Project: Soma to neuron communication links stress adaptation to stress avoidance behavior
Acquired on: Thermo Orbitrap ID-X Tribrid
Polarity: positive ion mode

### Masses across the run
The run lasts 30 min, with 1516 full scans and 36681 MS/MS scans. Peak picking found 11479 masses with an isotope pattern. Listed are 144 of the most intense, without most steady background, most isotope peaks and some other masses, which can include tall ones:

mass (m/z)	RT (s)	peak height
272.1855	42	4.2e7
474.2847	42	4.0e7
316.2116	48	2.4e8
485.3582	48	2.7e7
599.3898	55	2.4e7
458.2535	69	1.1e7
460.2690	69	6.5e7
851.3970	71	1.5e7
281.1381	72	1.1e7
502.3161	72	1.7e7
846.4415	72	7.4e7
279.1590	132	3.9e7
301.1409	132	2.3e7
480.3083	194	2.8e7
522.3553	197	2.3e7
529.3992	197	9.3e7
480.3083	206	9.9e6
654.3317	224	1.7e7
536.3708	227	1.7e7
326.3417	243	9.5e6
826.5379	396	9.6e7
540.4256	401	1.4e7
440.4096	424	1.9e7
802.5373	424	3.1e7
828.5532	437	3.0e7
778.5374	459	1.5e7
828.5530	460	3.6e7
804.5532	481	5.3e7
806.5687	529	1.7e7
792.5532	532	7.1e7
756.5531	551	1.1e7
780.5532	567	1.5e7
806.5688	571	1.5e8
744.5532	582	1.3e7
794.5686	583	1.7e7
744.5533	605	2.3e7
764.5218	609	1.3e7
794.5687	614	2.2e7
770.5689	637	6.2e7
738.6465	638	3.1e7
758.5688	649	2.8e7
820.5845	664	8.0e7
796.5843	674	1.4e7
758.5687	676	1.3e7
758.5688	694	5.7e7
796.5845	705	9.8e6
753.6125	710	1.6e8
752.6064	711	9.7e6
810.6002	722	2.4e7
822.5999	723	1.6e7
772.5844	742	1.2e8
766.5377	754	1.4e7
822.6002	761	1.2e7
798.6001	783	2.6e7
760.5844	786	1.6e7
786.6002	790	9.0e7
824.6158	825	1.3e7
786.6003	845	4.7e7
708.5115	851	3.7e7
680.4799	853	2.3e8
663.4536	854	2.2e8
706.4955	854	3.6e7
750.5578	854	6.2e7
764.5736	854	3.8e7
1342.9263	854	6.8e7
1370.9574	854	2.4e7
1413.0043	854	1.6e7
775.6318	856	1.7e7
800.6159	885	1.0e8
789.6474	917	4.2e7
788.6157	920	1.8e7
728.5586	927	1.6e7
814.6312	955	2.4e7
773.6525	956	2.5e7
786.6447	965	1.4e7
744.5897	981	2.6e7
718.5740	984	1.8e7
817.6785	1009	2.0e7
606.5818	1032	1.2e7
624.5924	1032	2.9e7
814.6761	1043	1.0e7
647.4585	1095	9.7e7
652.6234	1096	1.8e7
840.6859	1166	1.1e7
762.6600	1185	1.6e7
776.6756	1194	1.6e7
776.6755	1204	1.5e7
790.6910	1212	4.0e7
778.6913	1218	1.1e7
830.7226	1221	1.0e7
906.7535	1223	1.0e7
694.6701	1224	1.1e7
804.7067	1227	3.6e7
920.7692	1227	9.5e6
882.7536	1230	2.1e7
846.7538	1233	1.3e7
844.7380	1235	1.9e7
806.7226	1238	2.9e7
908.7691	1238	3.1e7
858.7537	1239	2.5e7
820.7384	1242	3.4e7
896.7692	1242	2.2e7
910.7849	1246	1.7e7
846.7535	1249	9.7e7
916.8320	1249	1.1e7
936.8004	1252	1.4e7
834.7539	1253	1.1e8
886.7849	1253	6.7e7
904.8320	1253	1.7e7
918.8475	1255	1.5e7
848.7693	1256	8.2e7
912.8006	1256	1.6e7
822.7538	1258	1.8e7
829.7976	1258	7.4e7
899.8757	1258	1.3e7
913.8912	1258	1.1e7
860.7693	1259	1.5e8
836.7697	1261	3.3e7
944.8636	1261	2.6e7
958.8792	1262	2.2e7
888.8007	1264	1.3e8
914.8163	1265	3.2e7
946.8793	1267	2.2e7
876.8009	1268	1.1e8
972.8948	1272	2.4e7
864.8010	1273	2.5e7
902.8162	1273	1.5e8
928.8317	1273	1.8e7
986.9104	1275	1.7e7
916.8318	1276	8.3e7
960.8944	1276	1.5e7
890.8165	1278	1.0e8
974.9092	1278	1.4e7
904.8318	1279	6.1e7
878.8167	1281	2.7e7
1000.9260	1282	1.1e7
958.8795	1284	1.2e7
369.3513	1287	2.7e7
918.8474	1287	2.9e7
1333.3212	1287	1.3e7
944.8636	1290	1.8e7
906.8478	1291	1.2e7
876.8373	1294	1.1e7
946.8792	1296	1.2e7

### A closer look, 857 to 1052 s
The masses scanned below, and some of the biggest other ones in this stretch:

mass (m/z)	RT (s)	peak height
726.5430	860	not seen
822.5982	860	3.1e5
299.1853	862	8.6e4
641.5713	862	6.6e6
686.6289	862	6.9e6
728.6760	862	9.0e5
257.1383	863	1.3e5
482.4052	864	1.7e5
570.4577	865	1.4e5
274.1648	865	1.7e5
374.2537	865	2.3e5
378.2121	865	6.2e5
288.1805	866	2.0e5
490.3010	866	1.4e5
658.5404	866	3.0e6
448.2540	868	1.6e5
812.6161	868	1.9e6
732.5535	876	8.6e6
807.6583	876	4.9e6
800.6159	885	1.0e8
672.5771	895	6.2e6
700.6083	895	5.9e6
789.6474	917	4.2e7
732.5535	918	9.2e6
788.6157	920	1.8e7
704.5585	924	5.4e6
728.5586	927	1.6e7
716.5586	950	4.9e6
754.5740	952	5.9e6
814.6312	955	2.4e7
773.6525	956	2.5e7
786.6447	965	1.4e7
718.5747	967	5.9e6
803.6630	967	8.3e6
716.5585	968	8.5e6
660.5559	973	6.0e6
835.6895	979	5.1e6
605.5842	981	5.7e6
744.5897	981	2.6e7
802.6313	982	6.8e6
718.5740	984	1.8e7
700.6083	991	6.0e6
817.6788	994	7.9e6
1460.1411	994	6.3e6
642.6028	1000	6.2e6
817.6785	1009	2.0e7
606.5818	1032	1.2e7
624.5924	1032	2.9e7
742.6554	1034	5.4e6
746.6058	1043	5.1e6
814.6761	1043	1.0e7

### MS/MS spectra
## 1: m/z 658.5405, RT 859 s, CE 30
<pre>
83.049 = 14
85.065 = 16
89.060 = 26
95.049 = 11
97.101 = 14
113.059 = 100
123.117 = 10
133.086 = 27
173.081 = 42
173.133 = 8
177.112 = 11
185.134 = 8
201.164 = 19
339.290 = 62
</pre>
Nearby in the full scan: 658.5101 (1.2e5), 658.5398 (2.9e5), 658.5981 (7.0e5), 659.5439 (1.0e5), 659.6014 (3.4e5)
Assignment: C41H72NO5+; most likely C41H68O5 as [M+NH4]+. No structure assigned. Confidence 0.95. Class: Glycerolipids.
Peaks: 201.164: C15H21+; 173.133: C13H17+; 173.081: C8H13O4+; 123.117: C9H15+; 113.059: C6H9O2+; 97.101: C7H13+; 95.049: C6H7O+; 85.065: C5H9O+; 83.049: C5H7O+

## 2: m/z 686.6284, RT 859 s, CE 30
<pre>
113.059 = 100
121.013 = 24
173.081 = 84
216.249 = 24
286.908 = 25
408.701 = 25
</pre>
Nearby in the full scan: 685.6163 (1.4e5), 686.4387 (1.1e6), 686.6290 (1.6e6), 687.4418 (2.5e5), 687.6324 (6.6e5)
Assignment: Tentative formulas, best first: C41H84NO6+ 0.47. Low-mass fragments fit 173.081 C8H13O4+, 113.059 C6H9O2+.

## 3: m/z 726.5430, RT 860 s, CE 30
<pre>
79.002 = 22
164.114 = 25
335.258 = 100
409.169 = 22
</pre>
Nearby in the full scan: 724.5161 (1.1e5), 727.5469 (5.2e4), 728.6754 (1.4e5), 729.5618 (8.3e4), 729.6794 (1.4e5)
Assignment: Ion formula C41H77NO7P+; adduct and structure open. Confidence 0.94. Class: Glycerophospholipids.
Peaks: 335.258: C21H35O3+

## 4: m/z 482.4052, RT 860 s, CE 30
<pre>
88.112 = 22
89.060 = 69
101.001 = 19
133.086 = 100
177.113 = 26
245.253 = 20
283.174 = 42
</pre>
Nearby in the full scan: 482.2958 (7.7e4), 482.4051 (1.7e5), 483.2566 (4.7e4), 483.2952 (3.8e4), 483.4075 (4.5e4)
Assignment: Ion formula C25H56NO7+; adduct and structure open. Confidence 0.98.
Peaks: 283.174: C12H27O7+

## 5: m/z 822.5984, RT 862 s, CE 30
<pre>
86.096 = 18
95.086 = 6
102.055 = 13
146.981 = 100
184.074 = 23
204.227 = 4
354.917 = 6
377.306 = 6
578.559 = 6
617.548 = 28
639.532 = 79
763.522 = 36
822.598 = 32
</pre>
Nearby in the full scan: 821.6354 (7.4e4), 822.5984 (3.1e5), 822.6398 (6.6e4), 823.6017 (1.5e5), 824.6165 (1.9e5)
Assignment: Ion formula probably C45H86NNaO8P+.
Peaks: 822.598: C45H86NNaO8P+ (precursor); 763.522: C42H77NaO8P+ loss of C3H9N; 146.981: C2H5NaO4P+; 102.055: C4H8NO2+; 95.086: C7H11+; 86.096: C5H12N+

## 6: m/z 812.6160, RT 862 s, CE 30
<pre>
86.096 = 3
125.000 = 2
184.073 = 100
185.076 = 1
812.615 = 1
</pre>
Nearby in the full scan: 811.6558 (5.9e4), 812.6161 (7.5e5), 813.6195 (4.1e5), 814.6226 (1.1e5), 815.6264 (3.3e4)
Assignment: Lipid PC 38:3 (C46H86NO8P, [M+H]+); chains and positions are not fixed. Confidence 0.96.
Peaks: 812.615: C46H87NO8P+ (precursor); 184.073: C5H15NO4P+

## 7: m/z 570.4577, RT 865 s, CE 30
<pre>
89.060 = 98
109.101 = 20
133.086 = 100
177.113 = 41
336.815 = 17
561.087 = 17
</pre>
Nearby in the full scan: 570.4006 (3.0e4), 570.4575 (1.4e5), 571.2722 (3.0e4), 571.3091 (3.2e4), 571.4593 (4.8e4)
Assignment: C29H64NO9+; most likely C29H60O9 as [M+NH4]+. No structure assigned. Confidence 0.92. Class: Organooxygen compounds.
Peaks: 133.086: C6H13O3+; 109.101: C8H13+; 89.060: C4H9O2+
Chance of each structure for C29H60O9 [M+NH4]+: CCCCCCCCCCCC(C)OCCOCCOCCOCCOCCOCCOCCOCCO, p=0.26; CCCCCCCCCCCCCOCCOCCOCCOCCOCCOCCOCCOCCO, p=0.14; CCCCCCCCCCC(CC)OCCOCCOCCOCCOCCOCCOCCOCCO (in silico), p=0.04; CCCCCCC(CCCCCC)OCCOCCOCCOCCOCCOCCOCCOCCO (in silico), p=0.03; none of these, p=0.53

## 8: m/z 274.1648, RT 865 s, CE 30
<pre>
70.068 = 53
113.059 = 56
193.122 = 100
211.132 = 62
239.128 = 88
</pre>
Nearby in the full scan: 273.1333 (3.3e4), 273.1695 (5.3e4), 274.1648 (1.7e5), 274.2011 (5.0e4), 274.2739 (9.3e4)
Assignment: Ion formula C13H24NO5+; adduct and structure open. Confidence 0.96.
Peaks: 239.128: C13H19O4+ loss of H2O + NH3; 211.132: C12H19O3+ loss of CH5NO2; 193.122: C12H17O2+; 113.059: C6H9O2+

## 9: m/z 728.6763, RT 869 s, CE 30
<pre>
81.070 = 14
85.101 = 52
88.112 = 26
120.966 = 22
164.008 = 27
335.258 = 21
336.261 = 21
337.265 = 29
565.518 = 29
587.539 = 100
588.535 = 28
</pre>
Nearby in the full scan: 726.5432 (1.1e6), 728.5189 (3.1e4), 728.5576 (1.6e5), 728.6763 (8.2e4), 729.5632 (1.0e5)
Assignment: Tentative formulas, best first: C44H90NO6+ 0.22. Low-mass fragments fit 88.112 C5H14N+, 85.101 C6H13+, 81.070 C6H9+. The spectrum may be mixed.

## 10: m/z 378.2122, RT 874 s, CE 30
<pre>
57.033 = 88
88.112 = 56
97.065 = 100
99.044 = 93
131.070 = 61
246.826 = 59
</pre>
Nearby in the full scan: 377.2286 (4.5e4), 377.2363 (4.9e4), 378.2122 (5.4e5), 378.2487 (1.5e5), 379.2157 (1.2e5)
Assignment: Ion formula probably C17H32NO8+. A better scan would help confirm this. Confidence 0.88.
Peaks: 131.070: C6H11O3+; 99.044: C5H7O2+; 97.065: C6H9O+; 88.112: C5H14N+; 57.033: C3H5O+

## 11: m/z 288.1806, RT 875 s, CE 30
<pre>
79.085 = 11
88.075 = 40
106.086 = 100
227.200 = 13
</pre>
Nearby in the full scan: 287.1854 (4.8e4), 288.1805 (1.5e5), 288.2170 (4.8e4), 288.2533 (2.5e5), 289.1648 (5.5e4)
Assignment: Ion formula C14H26NO5+; adduct and structure open. A better scan would help confirm this. Confidence 0.92. The spectrum may be mixed.
Peaks: 106.086: C4H12NO2+; 88.075: C4H10NO+

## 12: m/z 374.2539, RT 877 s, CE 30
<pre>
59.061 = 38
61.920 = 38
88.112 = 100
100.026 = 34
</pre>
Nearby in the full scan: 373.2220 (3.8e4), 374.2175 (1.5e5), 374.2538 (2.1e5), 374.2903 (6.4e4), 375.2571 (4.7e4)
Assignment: Ion formula probably C19H36NO6+. A better scan would help confirm this. Much of the strong signal is not assigned to this ion. The spectrum may be mixed.

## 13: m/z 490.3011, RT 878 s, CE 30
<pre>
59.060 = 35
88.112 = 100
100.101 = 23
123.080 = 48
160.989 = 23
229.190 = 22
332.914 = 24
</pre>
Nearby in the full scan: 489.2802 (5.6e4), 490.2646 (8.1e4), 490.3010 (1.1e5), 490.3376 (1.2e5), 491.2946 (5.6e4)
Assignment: Low-mass fragments fit 123.080 C8H11O+, 88.112 C5H14N+, 59.060 C2H7N2+. The spectrum may be mixed.

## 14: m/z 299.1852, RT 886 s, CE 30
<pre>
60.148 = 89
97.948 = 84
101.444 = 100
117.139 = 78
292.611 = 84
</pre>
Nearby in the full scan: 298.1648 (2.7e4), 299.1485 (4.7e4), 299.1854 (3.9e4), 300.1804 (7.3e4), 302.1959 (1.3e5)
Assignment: Ion formula probably C16H27O5+. This ion alone may not settle the call. Much of the strong signal is not assigned to this ion. The spectrum may be mixed.

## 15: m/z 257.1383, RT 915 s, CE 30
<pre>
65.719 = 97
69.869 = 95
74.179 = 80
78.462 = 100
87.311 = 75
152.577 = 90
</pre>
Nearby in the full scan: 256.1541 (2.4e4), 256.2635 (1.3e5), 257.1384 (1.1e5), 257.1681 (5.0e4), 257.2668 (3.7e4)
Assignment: Ion formula probably C13H21O5+. This ion alone may not settle the call. Much of the strong signal is not assigned to this ion.

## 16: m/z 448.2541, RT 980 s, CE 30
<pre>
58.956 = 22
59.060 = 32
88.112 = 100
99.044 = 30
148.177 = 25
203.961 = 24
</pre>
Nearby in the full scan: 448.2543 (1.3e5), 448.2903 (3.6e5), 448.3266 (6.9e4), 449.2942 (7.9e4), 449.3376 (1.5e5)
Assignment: Low-mass fragments fit 99.044 C5H7O2+, 88.112 C5H14N+, 59.060 C2H7N2+. The spectrum may be mixed.

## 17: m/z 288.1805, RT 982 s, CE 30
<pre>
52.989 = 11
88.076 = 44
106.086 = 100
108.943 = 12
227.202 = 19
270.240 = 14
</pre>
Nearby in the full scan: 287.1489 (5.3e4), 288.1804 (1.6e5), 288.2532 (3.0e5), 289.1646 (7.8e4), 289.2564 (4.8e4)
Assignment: Ion formula probably C14H26NO5+. A better scan would help confirm this. Confidence 0.86. The spectrum may be mixed.
Peaks: 106.086: C4H12NO2+; 88.076: C4H10NO+

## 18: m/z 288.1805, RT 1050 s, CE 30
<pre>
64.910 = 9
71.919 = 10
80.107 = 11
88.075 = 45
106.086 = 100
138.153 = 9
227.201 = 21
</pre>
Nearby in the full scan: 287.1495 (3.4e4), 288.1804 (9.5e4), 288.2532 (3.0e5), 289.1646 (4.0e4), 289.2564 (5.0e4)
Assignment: Tentative formulas, best first: C14H26NO5+ 0.74. Assuming C14H26NO5+: assigned ions: 106.086 C4H12NO2+, 88.075 C4H10NO+. The spectrum may be mixed.

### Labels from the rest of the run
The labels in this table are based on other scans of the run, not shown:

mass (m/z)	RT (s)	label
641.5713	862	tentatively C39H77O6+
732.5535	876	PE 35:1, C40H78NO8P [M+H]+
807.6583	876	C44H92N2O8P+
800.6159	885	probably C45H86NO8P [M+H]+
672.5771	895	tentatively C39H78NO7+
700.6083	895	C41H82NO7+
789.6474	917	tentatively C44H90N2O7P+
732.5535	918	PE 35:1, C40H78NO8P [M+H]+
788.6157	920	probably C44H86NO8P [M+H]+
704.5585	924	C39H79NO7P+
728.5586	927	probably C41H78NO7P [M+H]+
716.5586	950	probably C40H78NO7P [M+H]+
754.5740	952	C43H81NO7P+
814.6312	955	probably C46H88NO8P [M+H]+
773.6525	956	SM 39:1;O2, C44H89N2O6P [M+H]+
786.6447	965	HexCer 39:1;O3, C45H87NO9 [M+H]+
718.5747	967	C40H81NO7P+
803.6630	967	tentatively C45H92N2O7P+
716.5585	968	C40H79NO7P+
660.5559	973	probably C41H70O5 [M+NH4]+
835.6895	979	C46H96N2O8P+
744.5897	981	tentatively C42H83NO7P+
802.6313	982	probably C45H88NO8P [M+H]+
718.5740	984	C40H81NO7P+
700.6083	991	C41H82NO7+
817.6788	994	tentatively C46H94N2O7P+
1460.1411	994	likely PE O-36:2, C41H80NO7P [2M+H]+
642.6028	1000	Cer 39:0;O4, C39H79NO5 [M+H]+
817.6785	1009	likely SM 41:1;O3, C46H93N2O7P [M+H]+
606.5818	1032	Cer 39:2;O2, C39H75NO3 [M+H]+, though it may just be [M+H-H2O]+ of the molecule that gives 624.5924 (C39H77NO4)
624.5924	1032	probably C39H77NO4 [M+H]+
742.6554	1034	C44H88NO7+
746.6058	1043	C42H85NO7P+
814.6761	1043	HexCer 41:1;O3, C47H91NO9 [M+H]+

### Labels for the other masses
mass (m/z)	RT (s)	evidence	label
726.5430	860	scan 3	C41H77NO7P+ (not in the survey scan, so doubtful)
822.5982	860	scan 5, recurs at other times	tentatively C45H86NNaO8P+ (perhaps background, or a peak's tail)
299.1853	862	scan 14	tentatively C16H27O5+ (the spectrum may be mixed)
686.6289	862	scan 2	unassigned
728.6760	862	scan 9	unassigned
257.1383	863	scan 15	tentatively C13H21O5+ (the spectrum may be mixed)
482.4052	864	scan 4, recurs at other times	C25H56NO7+ (perhaps background, or a peak's tail)
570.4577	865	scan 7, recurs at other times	probably C29H60O9 [M+NH4]+ (perhaps background, or a peak's tail)
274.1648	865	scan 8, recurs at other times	C13H24NO5+ (perhaps background, or a peak's tail)
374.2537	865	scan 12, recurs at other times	tentatively C19H36NO6+ (the spectrum may be mixed) (perhaps background, or a peak's tail)
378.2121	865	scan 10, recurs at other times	tentatively C17H32NO8+ (perhaps background, or a peak's tail)
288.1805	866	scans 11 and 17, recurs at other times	probably C14H26NO5+ (the spectrum may be mixed) (perhaps background, or a peak's tail)
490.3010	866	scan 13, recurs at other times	unassigned (perhaps background, or a peak's tail)
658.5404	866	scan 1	probably C41H68O5 [M+NH4]+
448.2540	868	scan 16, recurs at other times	unassigned (perhaps background, or a peak's tail)
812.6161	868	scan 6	PC 38:3, C46H86NO8P [M+H]+
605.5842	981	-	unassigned